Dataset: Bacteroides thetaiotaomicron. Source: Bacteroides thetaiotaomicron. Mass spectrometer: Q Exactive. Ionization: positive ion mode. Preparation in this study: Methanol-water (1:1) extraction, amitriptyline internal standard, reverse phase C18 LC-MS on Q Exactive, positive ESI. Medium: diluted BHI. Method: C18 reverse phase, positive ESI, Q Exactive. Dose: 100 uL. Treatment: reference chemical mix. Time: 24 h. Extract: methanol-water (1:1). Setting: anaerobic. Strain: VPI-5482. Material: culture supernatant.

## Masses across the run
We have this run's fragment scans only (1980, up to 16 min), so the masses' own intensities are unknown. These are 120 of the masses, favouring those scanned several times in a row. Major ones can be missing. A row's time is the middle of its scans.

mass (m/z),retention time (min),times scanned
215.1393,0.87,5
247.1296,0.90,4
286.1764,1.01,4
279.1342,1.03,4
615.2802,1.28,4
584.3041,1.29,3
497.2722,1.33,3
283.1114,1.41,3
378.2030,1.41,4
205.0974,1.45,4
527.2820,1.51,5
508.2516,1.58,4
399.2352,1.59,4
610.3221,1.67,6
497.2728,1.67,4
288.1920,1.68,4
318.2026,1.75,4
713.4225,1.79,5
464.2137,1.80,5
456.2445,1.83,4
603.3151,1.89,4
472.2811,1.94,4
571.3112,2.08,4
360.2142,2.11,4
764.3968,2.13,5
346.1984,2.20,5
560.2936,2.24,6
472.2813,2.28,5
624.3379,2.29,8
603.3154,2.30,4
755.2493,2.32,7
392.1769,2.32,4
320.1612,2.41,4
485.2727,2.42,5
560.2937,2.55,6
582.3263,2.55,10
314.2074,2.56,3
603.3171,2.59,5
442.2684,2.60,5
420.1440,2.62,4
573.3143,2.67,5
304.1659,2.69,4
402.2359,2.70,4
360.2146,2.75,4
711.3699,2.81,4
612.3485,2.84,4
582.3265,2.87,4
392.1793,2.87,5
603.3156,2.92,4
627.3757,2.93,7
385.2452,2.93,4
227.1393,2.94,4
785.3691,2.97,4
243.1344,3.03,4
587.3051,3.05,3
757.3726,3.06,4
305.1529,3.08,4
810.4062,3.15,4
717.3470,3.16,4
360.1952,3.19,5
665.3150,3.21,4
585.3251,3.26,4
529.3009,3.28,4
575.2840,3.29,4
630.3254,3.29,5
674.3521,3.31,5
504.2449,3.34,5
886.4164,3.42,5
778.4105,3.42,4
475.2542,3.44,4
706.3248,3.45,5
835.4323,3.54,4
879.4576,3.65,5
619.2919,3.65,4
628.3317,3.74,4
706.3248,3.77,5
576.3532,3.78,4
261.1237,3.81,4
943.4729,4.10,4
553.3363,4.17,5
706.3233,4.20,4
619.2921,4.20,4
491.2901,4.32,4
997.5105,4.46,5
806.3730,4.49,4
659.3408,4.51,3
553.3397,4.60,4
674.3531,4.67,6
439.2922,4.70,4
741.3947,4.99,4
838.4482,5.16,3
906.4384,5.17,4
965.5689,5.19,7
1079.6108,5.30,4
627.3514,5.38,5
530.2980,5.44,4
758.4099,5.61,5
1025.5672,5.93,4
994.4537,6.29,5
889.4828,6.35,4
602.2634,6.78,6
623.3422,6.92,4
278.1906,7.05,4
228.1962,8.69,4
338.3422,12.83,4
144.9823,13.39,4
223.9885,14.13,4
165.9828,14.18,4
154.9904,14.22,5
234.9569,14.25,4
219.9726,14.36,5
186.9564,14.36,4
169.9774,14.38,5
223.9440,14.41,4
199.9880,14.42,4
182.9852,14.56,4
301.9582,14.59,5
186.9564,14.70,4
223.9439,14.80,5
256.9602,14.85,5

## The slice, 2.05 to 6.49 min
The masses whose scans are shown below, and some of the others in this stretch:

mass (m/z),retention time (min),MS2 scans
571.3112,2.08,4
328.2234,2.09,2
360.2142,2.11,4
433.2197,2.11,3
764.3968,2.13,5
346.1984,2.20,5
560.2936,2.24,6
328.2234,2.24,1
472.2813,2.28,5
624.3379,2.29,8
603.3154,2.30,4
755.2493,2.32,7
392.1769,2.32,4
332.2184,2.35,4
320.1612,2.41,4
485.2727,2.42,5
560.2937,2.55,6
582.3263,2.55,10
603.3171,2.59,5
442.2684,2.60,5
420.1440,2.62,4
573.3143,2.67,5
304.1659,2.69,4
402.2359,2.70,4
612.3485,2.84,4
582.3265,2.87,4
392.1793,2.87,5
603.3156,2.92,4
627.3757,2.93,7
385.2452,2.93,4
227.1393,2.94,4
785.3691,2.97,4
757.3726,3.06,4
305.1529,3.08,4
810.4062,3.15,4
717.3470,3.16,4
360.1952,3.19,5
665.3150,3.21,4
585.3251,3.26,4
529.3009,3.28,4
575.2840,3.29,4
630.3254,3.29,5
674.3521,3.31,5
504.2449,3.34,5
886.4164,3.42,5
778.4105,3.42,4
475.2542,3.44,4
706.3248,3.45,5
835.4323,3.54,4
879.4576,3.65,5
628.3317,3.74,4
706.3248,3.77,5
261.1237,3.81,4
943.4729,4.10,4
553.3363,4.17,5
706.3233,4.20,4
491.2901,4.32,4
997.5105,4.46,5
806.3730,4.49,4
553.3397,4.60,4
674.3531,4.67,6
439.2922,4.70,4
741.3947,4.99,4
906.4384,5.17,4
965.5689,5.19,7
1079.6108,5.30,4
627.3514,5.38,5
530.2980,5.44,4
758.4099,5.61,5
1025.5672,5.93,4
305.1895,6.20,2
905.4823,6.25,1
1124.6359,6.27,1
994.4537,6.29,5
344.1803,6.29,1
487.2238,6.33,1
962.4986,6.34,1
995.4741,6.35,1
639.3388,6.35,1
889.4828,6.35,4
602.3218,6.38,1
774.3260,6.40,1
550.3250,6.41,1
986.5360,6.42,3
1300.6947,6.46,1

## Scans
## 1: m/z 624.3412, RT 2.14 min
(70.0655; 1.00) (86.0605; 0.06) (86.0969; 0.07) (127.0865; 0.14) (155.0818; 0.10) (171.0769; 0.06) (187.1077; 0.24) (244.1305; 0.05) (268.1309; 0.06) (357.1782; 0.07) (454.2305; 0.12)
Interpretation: Small ions: 171.0769 C7H11N2O3+, 155.0818 C7H11N2O2+, 127.0865 C6H11N2O+, 86.0969 C5H12N+, 86.0605 C4H8NO+, 70.0655 C4H8N+. Possible markers: 70.0655 (proline immonium).

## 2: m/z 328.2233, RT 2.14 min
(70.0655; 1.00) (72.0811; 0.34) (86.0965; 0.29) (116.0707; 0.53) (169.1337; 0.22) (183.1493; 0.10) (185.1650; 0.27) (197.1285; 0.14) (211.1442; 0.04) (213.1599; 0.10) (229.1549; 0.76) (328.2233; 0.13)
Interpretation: [M+H]+ of C16H29N3O4; a weak lead is Diprotin B, CC(C)CC(NC(=O)C1CCCN1C(=O)C(N)C(C)C)C(=O)O or something close to it. Confidence 0.52. Class: Carboxylic acids and derivatives.
Possible structures for C16H29N3O4 [M+H]+ (probability):
Diprotin B, CC(C)CC(NC(=O)C1CCCN1C(=O)C(N)C(C)C)C(=O)O: 30%
CCC(C)C(NC(=O)C1CCCN1C(=O)C(N)C(C)C)C(=O)O: 11%
something else: 59%
Annotated peaks:
70.0655: C4H8N+
72.0811: C4H10N+
86.0965: C5H12N+
116.0707: C5H10NO2+
169.1337: C9H17N2O+
183.1493: C10H19N2O+
185.1650: C10H21N2O+
197.1285: C10H17N2O2+
211.1442: C11H19N2O2+
213.1599: C11H21N2O2+
229.1549: C11H21N2O3+
328.2233: C16H30N3O4+ (precursor)

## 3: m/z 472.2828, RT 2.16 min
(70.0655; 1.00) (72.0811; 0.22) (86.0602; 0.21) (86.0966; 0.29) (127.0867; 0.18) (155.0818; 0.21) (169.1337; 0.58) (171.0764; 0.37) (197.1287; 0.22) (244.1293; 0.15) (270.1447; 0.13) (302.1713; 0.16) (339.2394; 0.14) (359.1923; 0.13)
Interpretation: Small ions: 171.0764 C7H11N2O3+, 169.1337 C9H17N2O+, 155.0818 C7H11N2O2+, 127.0867 C6H11N2O+, 86.0966 C5H12N+, 86.0602 C4H8NO+, 72.0811 C4H10N+, 70.0655 C4H8N+. Possible markers: 86.0966 (leucine or isoleucine immonium), 70.0655 (proline immonium).

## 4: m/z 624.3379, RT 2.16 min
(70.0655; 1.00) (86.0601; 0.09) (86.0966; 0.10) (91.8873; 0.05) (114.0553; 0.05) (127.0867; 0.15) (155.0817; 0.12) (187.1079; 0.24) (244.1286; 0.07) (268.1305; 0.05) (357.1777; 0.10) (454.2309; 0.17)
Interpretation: Formula candidates: C28H51KN5O8+, score 0.09. Small ions: 155.0817 C7H11N2O2+, 127.0867 C6H11N2O+, 86.0966 C5H12N+, 86.0601 C4H8NO+, 70.0655 C4H8N+. Possible markers: 70.0655 (proline immonium).

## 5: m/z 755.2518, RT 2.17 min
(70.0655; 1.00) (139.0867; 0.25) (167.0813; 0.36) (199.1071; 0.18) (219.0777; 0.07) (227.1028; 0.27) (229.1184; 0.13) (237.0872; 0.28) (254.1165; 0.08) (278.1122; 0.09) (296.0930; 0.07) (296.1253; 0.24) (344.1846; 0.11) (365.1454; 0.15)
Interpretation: Small ions: 167.0813 C8H11N2O2+, 139.0867 C7H11N2O+, 70.0655 C4H8N+. Possible markers: 70.0655 (proline immonium).

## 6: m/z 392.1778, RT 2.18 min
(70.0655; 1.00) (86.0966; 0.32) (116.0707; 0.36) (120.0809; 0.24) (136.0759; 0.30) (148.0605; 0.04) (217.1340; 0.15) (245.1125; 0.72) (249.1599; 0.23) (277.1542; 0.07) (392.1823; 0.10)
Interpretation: Small ions: 136.0759 C8H10NO+, 120.0809 C8H10N+, 116.0707 C5H10NO2+, 86.0966 C5H12N+, 70.0655 C4H8N+. Possible markers: 136.0759 (tyrosine immonium), 120.0809 (phenylalanine immonium), 86.0966 (leucine or isoleucine immonium).

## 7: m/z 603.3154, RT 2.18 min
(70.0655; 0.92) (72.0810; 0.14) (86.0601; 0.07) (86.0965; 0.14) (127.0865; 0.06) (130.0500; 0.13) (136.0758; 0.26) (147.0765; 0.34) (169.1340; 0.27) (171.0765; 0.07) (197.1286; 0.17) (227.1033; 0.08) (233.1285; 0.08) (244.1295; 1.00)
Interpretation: [M+H]+ of C29H42N6O8; probably CC(C)C(N)C(=O)N1CCCC1C(=O)NC(Cc1ccc(O)cc1)C(=O)N1CCCC1C(=O)NC(CCC(N)=O)C(=O)O or a near isomer. Confidence 0.76.
Annotated peaks:
70.0655: C4H8N+
72.0810: C4H10N+
86.0601: C4H8NO+
86.0965: C5H12N+
127.0865: C6H11N2O+
130.0500: C5H8NO3+
136.0758: C8H10NO+
147.0765: C5H11N2O3+
169.1340: C9H17N2O+
171.0765: C7H11N2O3+
197.1286: C10H17N2O2+
233.1285: C13H17N2O2+
244.1295: C10H18N3O4+

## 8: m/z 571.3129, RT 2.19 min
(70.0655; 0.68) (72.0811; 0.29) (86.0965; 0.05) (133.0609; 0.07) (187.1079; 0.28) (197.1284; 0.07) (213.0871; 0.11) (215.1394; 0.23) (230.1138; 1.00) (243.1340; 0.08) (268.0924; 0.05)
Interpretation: Formula candidates: C30H43N4O7+, score 0.15. Small ions: 86.0965 C5H12N+, 72.0811 C4H10N+, 70.0655 C4H8N+. Possible markers: 70.0655 (proline immonium).

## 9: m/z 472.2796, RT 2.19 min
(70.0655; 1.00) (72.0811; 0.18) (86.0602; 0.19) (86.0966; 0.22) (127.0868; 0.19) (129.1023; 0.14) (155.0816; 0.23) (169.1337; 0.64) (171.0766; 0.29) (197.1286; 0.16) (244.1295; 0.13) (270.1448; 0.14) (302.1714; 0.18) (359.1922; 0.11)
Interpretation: Small ions: 171.0766 C7H11N2O3+, 169.1337 C9H17N2O+, 155.0816 C7H11N2O2+, 129.1023 C6H13N2O+, 127.0868 C6H11N2O+, 86.0966 C5H12N+, 86.0602 C4H8NO+, 72.0811 C4H10N+, 70.0655 C4H8N+. Possible markers: 86.0966 (leucine or isoleucine immonium), 70.0655 (proline immonium).

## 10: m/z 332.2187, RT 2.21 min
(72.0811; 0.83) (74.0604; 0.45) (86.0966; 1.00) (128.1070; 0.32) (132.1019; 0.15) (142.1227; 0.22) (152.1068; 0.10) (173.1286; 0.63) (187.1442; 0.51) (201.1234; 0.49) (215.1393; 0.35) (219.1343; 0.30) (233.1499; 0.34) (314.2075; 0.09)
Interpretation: Likely formula C15H29N3O5 ([M+H]+, ion C15H30N3O5+). Confidence 1.00. Class: Polypeptides.
Possible structures for C15H29N3O5 [M+H]+ (probability):
Leu-Thr-Val, CC(C)CC(N)C(=O)NC(C(=O)NC(C(=O)O)C(C)C)C(C)O: 7%
Val-Thr-Leu, CC(C)CC(NC(=O)C(NC(=O)C(N)C(C)C)C(C)O)C(=O)O: 7%
something else: 86%
Annotated peaks:
72.0811: C4H10N+
74.0604: C3H8NO+
86.0966: C5H12N+
128.1070: C7H14NO+
132.1019: C6H14NO2+
142.1227: C8H16NO+
152.1068: C9H14NO+
173.1286: C8H17N2O2+
187.1442: C9H19N2O2+
201.1234: C9H17N2O3+
215.1393: C10H19N2O3+
219.1343: C9H19N2O4+
233.1499: C10H21N2O4+
314.2075: C15H28N3O4+

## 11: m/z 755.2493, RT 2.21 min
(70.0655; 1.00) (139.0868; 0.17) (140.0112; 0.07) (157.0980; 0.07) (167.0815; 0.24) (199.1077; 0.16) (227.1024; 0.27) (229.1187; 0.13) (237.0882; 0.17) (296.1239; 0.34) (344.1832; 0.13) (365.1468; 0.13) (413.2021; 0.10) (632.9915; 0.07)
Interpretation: Best ion formula, uncertain: C27H44N6O17P+. Confidence 0.53.
Annotated peaks:
70.0655: C4H8N+
139.0868: C7H11N2O+
140.0112: C2H7NO4P+
157.0980: C7H13N2O2+
229.1187: C10H17N2O4+
296.1239: C13H18N3O5+

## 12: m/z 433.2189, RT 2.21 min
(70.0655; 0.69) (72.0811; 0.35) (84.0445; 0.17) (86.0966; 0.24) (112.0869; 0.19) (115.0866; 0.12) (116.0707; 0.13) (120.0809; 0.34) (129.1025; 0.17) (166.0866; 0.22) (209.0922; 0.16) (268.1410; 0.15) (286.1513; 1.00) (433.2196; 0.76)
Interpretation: Likely formula C20H28N6O5 ([M+H]+, ion C20H29N6O5+). Confidence 0.85.
Possible structures (probability):
N=C(N)NCCCC(NC(=O)C1CCC(=O)N1)C(=O)NC(Cc1ccccc1)C(=O)O as [M+H]+ (in silico): 16%
Glu-Arg-Phe, NC(N)=NCCCC(NC(=O)C(N)CCC(=O)O)C(=O)NC(Cc1ccccc1)C(=O)O as [M+H-H2O]+: 5%
something else: 79%
Annotated peaks:
70.0655: C4H8N+
72.0811: C4H10N+
84.0445: C4H6NO+
86.0966: C5H12N+
112.0869: C5H10N3+
115.0866: C5H11N2O+
116.0707: C5H10NO2+
120.0809: C8H10N+
129.1025: C6H13N2O+
166.0866: C9H12NO2+
209.0922: C10H13N2O3+
268.1410: C11H18N5O3+
286.1513: C11H20N5O4+
433.2196: C20H29N6O5+ (precursor)

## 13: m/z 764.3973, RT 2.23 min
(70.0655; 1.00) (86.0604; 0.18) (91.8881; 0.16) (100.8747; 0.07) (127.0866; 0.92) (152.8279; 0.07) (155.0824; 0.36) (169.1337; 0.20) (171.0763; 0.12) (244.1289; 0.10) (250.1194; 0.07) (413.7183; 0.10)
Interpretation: Best ion formula, uncertain: C34H54N9O11+. Confidence 0.58.
Annotated peaks:
70.0655: C4H8N+
86.0604: C4H8NO+
127.0866: C6H11N2O+
155.0824: C7H11N2O2+
169.1337: C9H17N2O+
171.0763: C7H11N2O3+
244.1289: C10H18N3O4+
250.1194: C12H16N3O3+

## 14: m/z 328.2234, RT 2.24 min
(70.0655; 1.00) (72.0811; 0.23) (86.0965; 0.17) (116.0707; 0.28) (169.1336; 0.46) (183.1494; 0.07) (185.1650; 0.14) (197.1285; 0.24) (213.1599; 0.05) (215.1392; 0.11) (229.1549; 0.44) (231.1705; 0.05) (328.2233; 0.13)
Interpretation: [M+H]+ of C16H29N3O4; a weak lead is Diprotin B, CC(C)CC(NC(=O)C1CCCN1C(=O)C(N)C(C)C)C(=O)O or something close to it. Confidence 0.52.
Possible structures for C16H29N3O4 [M+H]+ (probability):
Diprotin B, CC(C)CC(NC(=O)C1CCCN1C(=O)C(N)C(C)C)C(=O)O: 30%
CCC(C)C(NC(=O)C1CCCN1C(=O)C(N)C(C)C)C(=O)O: 11%
something else: 59%
Annotated peaks:
70.0655: C4H8N+
72.0811: C4H10N+
86.0965: C5H12N+
116.0707: C5H10NO2+
169.1336: C9H17N2O+
183.1494: C10H19N2O+
185.1650: C10H21N2O+
197.1285: C10H17N2O2+
213.1599: C11H21N2O2+
215.1392: C10H19N2O3+
229.1549: C11H21N2O3+
231.1705: C11H23N2O3+
328.2233: C16H30N3O4+ (precursor)

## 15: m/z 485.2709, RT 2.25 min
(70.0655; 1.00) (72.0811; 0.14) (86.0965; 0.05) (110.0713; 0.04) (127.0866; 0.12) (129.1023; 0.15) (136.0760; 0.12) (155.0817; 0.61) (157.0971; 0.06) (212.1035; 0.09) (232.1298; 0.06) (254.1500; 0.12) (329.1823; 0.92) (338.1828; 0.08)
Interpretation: Likely formula C21H36N6O7 ([M+H]+, ion C21H37N6O7+). Confidence 0.83.
Annotated peaks:
70.0655: C4H8N+
72.0811: C4H10N+
86.0965: C5H12N+
110.0713: C5H8N3+
127.0866: C6H11N2O+
129.1023: C6H13N2O+
136.0760: C8H10NO+
155.0817: C7H11N2O2+
157.0971: C7H13N2O2+
212.1035: C9H14N3O3+
232.1298: C9H18N3O4+
254.1500: C12H20N3O3+
329.1823: C14H25N4O5+
338.1828: C15H24N5O4+

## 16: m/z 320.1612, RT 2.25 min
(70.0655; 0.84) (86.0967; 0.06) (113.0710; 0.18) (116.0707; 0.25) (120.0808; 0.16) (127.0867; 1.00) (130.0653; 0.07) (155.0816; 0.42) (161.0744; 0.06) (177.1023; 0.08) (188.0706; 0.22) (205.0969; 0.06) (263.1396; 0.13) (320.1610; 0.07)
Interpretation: [M+H]+ of C16H21N3O4; a weak lead is Gly-Phe-Pro, NCC(=O)NC(Cc1ccccc1)C(=O)N1CCCC1C(=O)O or something close to it. Confidence 0.52.
Possible structures for C16H21N3O4 [M+H]+ (probability):
Gly-Phe-Pro, NCC(=O)NC(Cc1ccccc1)C(=O)N1CCCC1C(=O)O: 34%
Gly-Pro-Phe, NCC(=O)N1CCCC1C(=O)NC(Cc1ccccc1)C(=O)O: 15%
something else: 51%
Annotated peaks:
70.0655: C4H8N+
86.0967: C5H12N+
113.0710: C5H9N2O+
116.0707: C5H10NO2+
120.0808: C8H10N+
127.0867: C6H11N2O+
130.0653: C9H8N+
155.0816: C7H11N2O2+
177.1023: C10H13N2O+
188.0706: C11H10NO2+
205.0969: C11H13N2O2+
263.1396: C14H19N2O3+
320.1610: C16H22N3O4+ (precursor)

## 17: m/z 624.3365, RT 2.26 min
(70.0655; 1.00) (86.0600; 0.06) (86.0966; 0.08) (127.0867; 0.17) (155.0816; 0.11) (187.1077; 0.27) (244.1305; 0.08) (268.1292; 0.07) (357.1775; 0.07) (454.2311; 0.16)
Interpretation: Formula candidates: C28H46N7O9+, score 0.08. Small ions: 155.0816 C7H11N2O2+, 127.0867 C6H11N2O+, 86.0966 C5H12N+, 86.0600 C4H8NO+, 70.0655 C4H8N+. Possible markers: 70.0655 (proline immonium).

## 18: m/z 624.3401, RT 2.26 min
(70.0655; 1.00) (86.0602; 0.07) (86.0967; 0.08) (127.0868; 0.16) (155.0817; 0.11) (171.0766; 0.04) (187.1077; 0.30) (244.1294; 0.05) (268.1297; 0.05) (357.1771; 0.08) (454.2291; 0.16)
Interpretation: Small ions: 155.0817 C7H11N2O2+, 127.0868 C6H11N2O+, 86.0967 C5H12N+, 86.0602 C4H8NO+, 70.0655 C4H8N+. Possible markers: 70.0655 (proline immonium).

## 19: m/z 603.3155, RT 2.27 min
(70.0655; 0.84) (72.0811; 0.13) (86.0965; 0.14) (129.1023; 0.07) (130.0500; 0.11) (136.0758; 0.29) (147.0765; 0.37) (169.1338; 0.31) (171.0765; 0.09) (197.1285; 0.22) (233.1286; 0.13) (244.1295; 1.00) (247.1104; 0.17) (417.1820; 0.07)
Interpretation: [M+H]+ of C29H42N6O8; probably CC(C)C(N)C(=O)N1CCCC1C(=O)NC(Cc1ccc(O)cc1)C(=O)N1CCCC1C(=O)NC(CCC(N)=O)C(=O)O or a near isomer. Confidence 0.76.
Annotated peaks:
70.0655: C4H8N+
72.0811: C4H10N+
86.0965: C5H12N+
129.1023: C6H13N2O+
130.0500: C5H8NO3+
136.0758: C8H10NO+
147.0765: C5H11N2O3+
169.1338: C9H17N2O+
171.0765: C7H11N2O3+
197.1285: C10H17N2O2+
233.1286: C13H17N2O2+
244.1295: C10H18N3O4+
247.1104: C16H13N3+•

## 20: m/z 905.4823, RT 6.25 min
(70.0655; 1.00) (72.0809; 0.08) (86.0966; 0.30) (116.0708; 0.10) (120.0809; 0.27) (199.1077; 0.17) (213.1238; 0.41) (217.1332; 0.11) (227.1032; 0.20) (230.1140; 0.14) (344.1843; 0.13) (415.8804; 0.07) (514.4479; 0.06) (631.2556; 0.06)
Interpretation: Likely formula C46H64N8O11 ([M+H]+, ion C46H65N8O11+). Confidence 0.87.
Possible structures for C46H64N8O11 [M+H]+ (probability):
CC(NC(=O)C(NC(=O)C(N)Cc1ccccc1)C(C)C)C(=O)N1CCCC1C(=O)NC(Cc1ccccc1)C(=O)N1CCCC1C(=O)NC(CCC(=O)O)C(=O)NC(C(=O)O)C(C)C: 7%
CC(NC(=O)C(N)C(C)C)C(=O)N1CCCC1C(=O)NC(Cc1ccccc1)C(=O)N1CCCC1C(=O)NC(CCC(=O)O)C(=O)NC(C(=O)NC(Cc1ccccc1)C(=O)O)C(C)C: 5%
something else: 88%
Annotated peaks:
70.0655: C4H8N+
72.0809: C4H10N+
86.0966: C5H12N+
116.0708: C5H10NO2+
120.0809: C8H10N+
199.1077: C9H15N2O3+
213.1238: C10H17N2O3+
217.1332: C13H17N2O+
230.1140: C9H16N3O4+
631.2556: C36H39O10+

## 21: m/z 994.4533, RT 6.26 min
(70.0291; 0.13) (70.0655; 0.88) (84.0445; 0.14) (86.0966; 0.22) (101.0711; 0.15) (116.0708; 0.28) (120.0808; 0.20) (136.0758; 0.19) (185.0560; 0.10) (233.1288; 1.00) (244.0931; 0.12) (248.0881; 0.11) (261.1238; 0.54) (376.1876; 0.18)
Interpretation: Small ions: 136.0758 C8H10NO+, 120.0808 C8H10N+, 116.0708 C5H10NO2+, 101.0711 C4H9N2O+, 86.0966 C5H12N+, 84.0445 C4H6NO+, 70.0655 C4H8N+, 70.0291 C3H4NO+. Possible markers: 136.0758 (tyrosine immonium), 120.0808 (phenylalanine immonium), 86.0966 (leucine or isoleucine immonium).

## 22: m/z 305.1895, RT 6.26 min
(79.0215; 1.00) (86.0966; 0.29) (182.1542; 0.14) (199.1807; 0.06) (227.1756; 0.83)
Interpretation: Formula candidates: C14H29N2O3S+, score 0.60. Top candidate: [M+H]+ of C14H28N2O3S. Under C14H29N2O3S+: peaks explained: 227.1756 C12H23N2O2+, 199.1807 C11H23N2O+, 182.1542 C11H20NO+, 86.0966 C5H12N+, 79.0215 C2H7OS+.

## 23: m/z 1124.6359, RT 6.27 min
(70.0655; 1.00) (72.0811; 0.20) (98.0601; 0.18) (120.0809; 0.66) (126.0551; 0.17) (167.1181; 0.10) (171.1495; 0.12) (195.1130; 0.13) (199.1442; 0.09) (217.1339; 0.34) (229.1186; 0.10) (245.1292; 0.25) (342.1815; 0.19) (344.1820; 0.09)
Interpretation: Small ions: 171.1495 C9H19N2O+, 167.1181 C9H15N2O+, 126.0551 C6H8NO2+, 120.0809 C8H10N+, 98.0601 C5H8NO+, 72.0811 C4H10N+, 70.0655 C4H8N+. Possible markers: 120.0809 (phenylalanine immonium), 70.0655 (proline immonium).

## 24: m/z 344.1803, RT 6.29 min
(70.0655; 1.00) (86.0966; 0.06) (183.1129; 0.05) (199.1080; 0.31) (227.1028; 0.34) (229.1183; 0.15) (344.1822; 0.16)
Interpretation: [M+H]+ of C15H25N3O6; probably Pro-Glu-Val, CC(C)C(NC(=O)C(CCC(=O)O)NC(=O)C1CCCN1)C(=O)O or a near isomer. Confidence 0.77.
Annotated peaks:
70.0655: C4H8N+
86.0966: C5H12N+
183.1129: C9H15N2O2+
199.1080: C9H15N2O3+
227.1028: C10H15N2O4+
229.1183: C10H17N2O4+
344.1822: C15H26N3O6+ (precursor)

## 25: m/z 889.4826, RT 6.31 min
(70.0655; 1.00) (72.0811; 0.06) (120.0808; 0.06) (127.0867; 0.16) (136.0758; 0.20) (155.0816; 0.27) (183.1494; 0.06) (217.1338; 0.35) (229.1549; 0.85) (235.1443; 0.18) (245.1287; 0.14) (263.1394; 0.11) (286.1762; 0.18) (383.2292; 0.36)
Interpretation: [M+H]+ of C46H64N8O10; a weak lead is CCC(C)C(NC(=O)C1CCCN1C(=O)CNC(=O)C1CCCN1C(=O)C(Cc1ccccc1)NC(=O)C1CCCN1C(=O)C(Cc1ccc(O)cc1)NC(=O)C(N)C(C)C)C(=O)O or something close to it. Confidence 0.52.
Possible structures for C46H64N8O10 [M+H]+ (probability):
CCC(C)C(NC(=O)C1CCCN1C(=O)CNC(=O)C1CCCN1C(=O)C(Cc1ccccc1)NC(=O)C1CCCN1C(=O)C(Cc1ccc(O)cc1)NC(=O)C(N)C(C)C)C(=O)O: 23%
CCC(C)C(NC(=O)C1CCCN1C(=O)CNC(=O)C1CCCN1C(=O)C(Cc1ccccc1)NC(=O)C1CCCN1C(=O)C(NC(=O)C(N)Cc1ccc(O)cc1)C(C)C)C(=O)O (in silico): 3%
something else: 74%
Annotated peaks:
70.0655: C4H8N+
72.0811: C4H10N+
120.0808: C8H10N+
127.0867: C6H11N2O+
136.0758: C8H10NO+
155.0816: C7H11N2O2+
183.1494: C10H19N2O+
217.1338: C13H17N2O+
229.1549: C11H21N2O3+
235.1443: C13H19N2O2+
245.1287: C14H17N2O2+
263.1394: C14H19N2O3+
286.1762: C13H24N3O4+

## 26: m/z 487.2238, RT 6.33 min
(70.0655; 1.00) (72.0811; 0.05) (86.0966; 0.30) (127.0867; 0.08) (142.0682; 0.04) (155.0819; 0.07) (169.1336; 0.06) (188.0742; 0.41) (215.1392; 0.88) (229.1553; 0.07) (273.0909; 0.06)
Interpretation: Small ions: 169.1336 C9H17N2O+, 155.0819 C7H11N2O2+, 127.0867 C6H11N2O+, 86.0966 C5H12N+, 70.0655 C4H8N+. Possible markers: 86.0966 (leucine or isoleucine immonium), 70.0655 (proline immonium).

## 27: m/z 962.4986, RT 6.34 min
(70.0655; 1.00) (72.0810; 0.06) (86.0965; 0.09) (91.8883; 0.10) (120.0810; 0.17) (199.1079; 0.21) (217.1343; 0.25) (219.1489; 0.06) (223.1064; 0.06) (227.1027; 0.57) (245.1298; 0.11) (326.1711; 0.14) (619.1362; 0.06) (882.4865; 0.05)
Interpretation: Likely formula C48H67N9O12 ([M+H]+, ion C48H68N9O12+). Confidence 0.89.
Possible structures for C48H67N9O12 [M+H]+ (probability):
CC(NC(=O)C(N)C(C)C)C(=O)N1CCCC1C(=O)NC(Cc1ccccc1)C(=O)N1CCCC1C(=O)NC(CCC(=O)O)C(=O)NC(C(=O)NC(Cc1ccccc1)C(=O)NCC(=O)O)C(C)C (in silico): 10%
something else: 90%
Annotated peaks:
70.0655: C4H8N+
72.0810: C4H10N+
86.0965: C5H12N+
120.0810: C8H10N+
199.1079: C9H15N2O3+
217.1343: C13H17N2O+
219.1489: C13H19N2O+
227.1027: C10H15N2O4+
326.1711: C15H24N3O5+

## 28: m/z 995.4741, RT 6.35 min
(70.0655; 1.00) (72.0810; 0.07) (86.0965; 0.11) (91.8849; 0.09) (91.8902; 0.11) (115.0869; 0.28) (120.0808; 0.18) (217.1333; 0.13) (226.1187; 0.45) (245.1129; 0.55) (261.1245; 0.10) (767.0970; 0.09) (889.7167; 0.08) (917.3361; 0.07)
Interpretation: Likely formula C47H64N10O14 ([M+H]+, ion C47H65N10O14+). The selected precursor is its M+2 isotope peak. Confidence 0.74.

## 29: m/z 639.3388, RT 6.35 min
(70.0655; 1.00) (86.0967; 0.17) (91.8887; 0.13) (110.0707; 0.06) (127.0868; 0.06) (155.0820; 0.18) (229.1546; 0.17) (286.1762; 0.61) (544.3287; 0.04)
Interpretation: Small ions: 155.0820 C7H11N2O2+, 127.0868 C6H11N2O+, 86.0967 C5H12N+, 70.0655 C4H8N+. Possible markers: 86.0967 (leucine or isoleucine immonium), 70.0655 (proline immonium).

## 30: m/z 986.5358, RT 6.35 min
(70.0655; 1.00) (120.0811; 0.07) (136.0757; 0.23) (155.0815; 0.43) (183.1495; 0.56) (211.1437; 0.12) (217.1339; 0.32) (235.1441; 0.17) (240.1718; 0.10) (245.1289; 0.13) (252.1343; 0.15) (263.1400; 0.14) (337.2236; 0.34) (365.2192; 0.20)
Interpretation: [M+H]+ of C51H71N9O11; a weak lead is CCC(C)C(NC(=O)C1CCCN1C(=O)CNC(=O)C1CCCN1C(=O)C(Cc1ccccc1)NC(=O)C1CCCN1C(=O)C(Cc1ccc(O)cc1)NC(=O)C(N)C(C)C)C(=O)N1CCCC1C(=O)O or something close to it. Confidence 0.52.
Possible structures for C51H71N9O11 [M+H]+ (probability):
CCC(C)C(NC(=O)C1CCCN1C(=O)CNC(=O)C1CCCN1C(=O)C(Cc1ccccc1)NC(=O)C1CCCN1C(=O)C(Cc1ccc(O)cc1)NC(=O)C(N)C(C)C)C(=O)N1CCCC1C(=O)O: 35%
something else: 65%
Annotated peaks:
70.0655: C4H8N+
120.0811: C8H10N+
136.0757: C8H10NO+
155.0815: C7H11N2O2+
183.1495: C10H19N2O+
211.1437: C11H19N2O2+
217.1339: C13H17N2O+
235.1441: C13H19N2O2+
245.1289: C14H17N2O2+
252.1343: C12H18N3O3+
263.1400: C14H19N2O3+

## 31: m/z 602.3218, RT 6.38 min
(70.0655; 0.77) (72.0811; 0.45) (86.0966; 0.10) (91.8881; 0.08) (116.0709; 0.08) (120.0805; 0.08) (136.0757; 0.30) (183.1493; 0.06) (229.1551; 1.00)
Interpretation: Small ions: 136.0757 C8H10NO+, 120.0805 C8H10N+, 116.0709 C5H10NO2+, 86.0966 C5H12N+, 72.0811 C4H10N+, 70.0655 C4H8N+. Possible markers: 136.0757 (tyrosine immonium), 70.0655 (proline immonium).

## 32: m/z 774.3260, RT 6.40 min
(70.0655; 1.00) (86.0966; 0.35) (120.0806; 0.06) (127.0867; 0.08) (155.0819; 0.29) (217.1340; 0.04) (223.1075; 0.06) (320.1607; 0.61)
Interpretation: Small ions: 155.0819 C7H11N2O2+, 127.0867 C6H11N2O+, 120.0806 C8H10N+, 86.0966 C5H12N+, 70.0655 C4H8N+. Possible markers: 86.0966 (leucine or isoleucine immonium), 70.0655 (proline immonium).

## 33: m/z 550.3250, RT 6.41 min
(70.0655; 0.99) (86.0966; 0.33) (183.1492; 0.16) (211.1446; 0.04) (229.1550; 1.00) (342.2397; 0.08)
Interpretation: Small ions: 86.0966 C5H12N+, 70.0655 C4H8N+. Possible markers: 86.0966 (leucine or isoleucine immonium), 70.0655 (proline immonium).

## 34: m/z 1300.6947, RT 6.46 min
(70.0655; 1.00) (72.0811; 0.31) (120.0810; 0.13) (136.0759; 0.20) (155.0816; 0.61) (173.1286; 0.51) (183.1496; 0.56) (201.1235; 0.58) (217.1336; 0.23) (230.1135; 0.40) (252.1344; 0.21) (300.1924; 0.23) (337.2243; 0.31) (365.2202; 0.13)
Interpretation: Best ion formula, uncertain: C64H94N13O16+. Confidence 0.59.
Annotated peaks:
70.0655: C4H8N+
72.0811: C4H10N+
120.0810: C8H10N+
136.0759: C8H10NO+
155.0816: C7H11N2O2+
173.1286: C8H17N2O2+
183.1496: C10H19N2O+
201.1235: C9H17N2O3+
217.1336: C13H17N2O+
230.1135: C9H16N3O4+
252.1344: C12H18N3O3+
337.2243: C17H29N4O3+
365.2202: C19H25N8+

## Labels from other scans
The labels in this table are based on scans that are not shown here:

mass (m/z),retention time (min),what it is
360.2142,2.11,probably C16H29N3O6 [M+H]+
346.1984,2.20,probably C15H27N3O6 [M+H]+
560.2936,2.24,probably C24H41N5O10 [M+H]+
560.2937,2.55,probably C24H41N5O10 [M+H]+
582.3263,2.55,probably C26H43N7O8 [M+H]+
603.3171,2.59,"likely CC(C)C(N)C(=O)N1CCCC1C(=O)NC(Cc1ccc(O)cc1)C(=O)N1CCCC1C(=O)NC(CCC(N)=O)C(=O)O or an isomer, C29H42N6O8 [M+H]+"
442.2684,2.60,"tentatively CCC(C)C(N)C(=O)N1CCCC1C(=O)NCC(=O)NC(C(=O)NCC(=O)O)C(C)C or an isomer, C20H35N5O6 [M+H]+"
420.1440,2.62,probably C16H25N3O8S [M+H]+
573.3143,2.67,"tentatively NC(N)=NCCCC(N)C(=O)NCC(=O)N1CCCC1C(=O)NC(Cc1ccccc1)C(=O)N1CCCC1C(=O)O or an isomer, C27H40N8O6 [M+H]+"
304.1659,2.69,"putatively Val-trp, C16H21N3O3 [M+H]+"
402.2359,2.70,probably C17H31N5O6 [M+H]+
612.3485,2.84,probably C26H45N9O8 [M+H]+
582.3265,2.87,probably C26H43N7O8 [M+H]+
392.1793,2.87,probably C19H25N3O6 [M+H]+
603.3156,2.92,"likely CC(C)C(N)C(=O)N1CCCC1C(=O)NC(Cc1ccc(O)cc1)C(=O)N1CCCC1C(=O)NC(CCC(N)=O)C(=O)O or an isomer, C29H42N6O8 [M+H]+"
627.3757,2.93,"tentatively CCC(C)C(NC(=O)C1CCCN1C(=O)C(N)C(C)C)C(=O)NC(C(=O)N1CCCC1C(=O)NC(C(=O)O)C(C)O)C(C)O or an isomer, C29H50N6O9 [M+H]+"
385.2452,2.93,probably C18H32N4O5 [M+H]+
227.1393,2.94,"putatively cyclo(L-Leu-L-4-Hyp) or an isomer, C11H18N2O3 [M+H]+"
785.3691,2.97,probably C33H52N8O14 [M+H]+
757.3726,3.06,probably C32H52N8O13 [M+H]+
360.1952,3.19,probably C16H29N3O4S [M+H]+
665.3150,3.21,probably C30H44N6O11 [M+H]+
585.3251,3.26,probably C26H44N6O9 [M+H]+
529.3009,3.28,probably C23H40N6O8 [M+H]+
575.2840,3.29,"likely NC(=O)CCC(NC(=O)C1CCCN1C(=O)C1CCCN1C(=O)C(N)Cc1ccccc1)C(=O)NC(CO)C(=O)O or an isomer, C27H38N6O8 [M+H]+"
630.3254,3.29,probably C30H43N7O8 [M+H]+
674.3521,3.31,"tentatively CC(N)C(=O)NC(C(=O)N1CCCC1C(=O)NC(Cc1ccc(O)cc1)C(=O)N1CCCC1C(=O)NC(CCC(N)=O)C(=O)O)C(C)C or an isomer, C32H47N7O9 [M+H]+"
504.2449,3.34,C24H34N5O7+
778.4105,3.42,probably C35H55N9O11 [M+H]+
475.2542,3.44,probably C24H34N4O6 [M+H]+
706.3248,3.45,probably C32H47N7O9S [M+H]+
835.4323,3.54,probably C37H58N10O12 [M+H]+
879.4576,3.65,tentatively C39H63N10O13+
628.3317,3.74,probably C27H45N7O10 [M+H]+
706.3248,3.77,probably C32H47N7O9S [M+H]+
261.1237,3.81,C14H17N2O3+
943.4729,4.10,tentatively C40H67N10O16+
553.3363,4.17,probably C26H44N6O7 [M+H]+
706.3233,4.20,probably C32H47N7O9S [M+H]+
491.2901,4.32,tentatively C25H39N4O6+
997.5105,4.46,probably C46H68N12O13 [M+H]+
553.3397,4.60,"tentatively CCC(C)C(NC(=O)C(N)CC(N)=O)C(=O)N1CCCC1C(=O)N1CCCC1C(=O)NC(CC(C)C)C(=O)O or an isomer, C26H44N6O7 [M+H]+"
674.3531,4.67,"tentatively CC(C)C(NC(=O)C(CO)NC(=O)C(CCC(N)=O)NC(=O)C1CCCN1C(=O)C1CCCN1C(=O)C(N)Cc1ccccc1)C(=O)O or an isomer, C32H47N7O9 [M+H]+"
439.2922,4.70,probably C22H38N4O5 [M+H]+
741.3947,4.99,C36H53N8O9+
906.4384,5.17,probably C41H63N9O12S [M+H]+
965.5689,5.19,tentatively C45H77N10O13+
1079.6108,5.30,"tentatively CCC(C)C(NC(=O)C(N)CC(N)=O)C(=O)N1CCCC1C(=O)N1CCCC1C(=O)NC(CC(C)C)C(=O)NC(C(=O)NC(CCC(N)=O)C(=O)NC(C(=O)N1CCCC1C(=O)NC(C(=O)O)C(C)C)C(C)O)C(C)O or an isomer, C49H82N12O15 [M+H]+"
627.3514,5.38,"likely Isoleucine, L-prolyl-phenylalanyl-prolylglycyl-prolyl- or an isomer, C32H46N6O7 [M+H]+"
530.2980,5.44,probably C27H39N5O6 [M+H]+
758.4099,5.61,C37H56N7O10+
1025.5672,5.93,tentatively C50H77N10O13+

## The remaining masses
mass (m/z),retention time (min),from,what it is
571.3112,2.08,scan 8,no label
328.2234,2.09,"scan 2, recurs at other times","tentatively Diprotin B or an isomer, C16H29N3O4 [M+H]+ (perhaps background, or a peak's tail)"
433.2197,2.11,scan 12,probably C20H28N6O5 [M+H]+
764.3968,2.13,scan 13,tentatively C34H54N9O11+
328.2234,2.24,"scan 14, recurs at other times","tentatively Diprotin B or an isomer, C16H29N3O4 [M+H]+ (perhaps background, or a peak's tail)"
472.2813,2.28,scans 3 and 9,no label
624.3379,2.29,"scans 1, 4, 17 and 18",no label
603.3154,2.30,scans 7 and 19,"likely CC(C)C(N)C(=O)N1CCCC1C(=O)NC(Cc1ccc(O)cc1)C(=O)N1CCCC1C(=O)NC(CCC(N)=O)C(=O)O or an isomer, C29H42N6O8 [M+H]+"
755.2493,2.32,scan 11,tentatively C27H44N6O17P+
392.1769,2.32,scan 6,no label
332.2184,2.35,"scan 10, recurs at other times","probably C15H29N3O5 [M+H]+ (perhaps background, or a peak's tail)"
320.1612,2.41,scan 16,"tentatively Gly-Phe-Pro or an isomer, C16H21N3O4 [M+H]+"
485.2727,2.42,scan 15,probably C21H36N6O7 [M+H]+
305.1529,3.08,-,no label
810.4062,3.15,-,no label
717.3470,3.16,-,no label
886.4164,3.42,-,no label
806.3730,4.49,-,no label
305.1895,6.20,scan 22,no label
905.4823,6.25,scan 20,probably C46H64N8O11 [M+H]+
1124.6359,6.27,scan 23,no label
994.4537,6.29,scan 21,no label
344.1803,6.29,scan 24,"likely Pro-Glu-Val or an isomer, C15H25N3O6 [M+H]+"
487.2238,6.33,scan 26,no label
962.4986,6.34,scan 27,probably C48H67N9O12 [M+H]+
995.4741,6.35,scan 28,perhaps an isotope peak of C47H65N10O14+
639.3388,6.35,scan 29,no label
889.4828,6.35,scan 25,"tentatively CCC(C)C(NC(=O)C1CCCN1C(=O)CNC(=O)C1CCCN1C(=O)C(Cc1ccccc1)NC(=O)C1CCCN1C(=O)C(Cc1ccc(O)cc1)NC(=O)C(N)C(C)C)C(=O)O or an isomer, C46H64N8O10 [M+H]+"
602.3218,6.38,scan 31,no label
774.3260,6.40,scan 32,no label
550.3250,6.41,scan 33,no label
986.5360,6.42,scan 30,"tentatively CCC(C)C(NC(=O)C1CCCN1C(=O)CNC(=O)C1CCCN1C(=O)C(Cc1ccccc1)NC(=O)C1CCCN1C(=O)C(Cc1ccc(O)cc1)NC(=O)C(N)C(C)C)C(=O)N1CCCC1C(=O)O or an isomer, C51H71N9O11 [M+H]+"
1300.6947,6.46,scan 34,tentatively C64H94N13O16+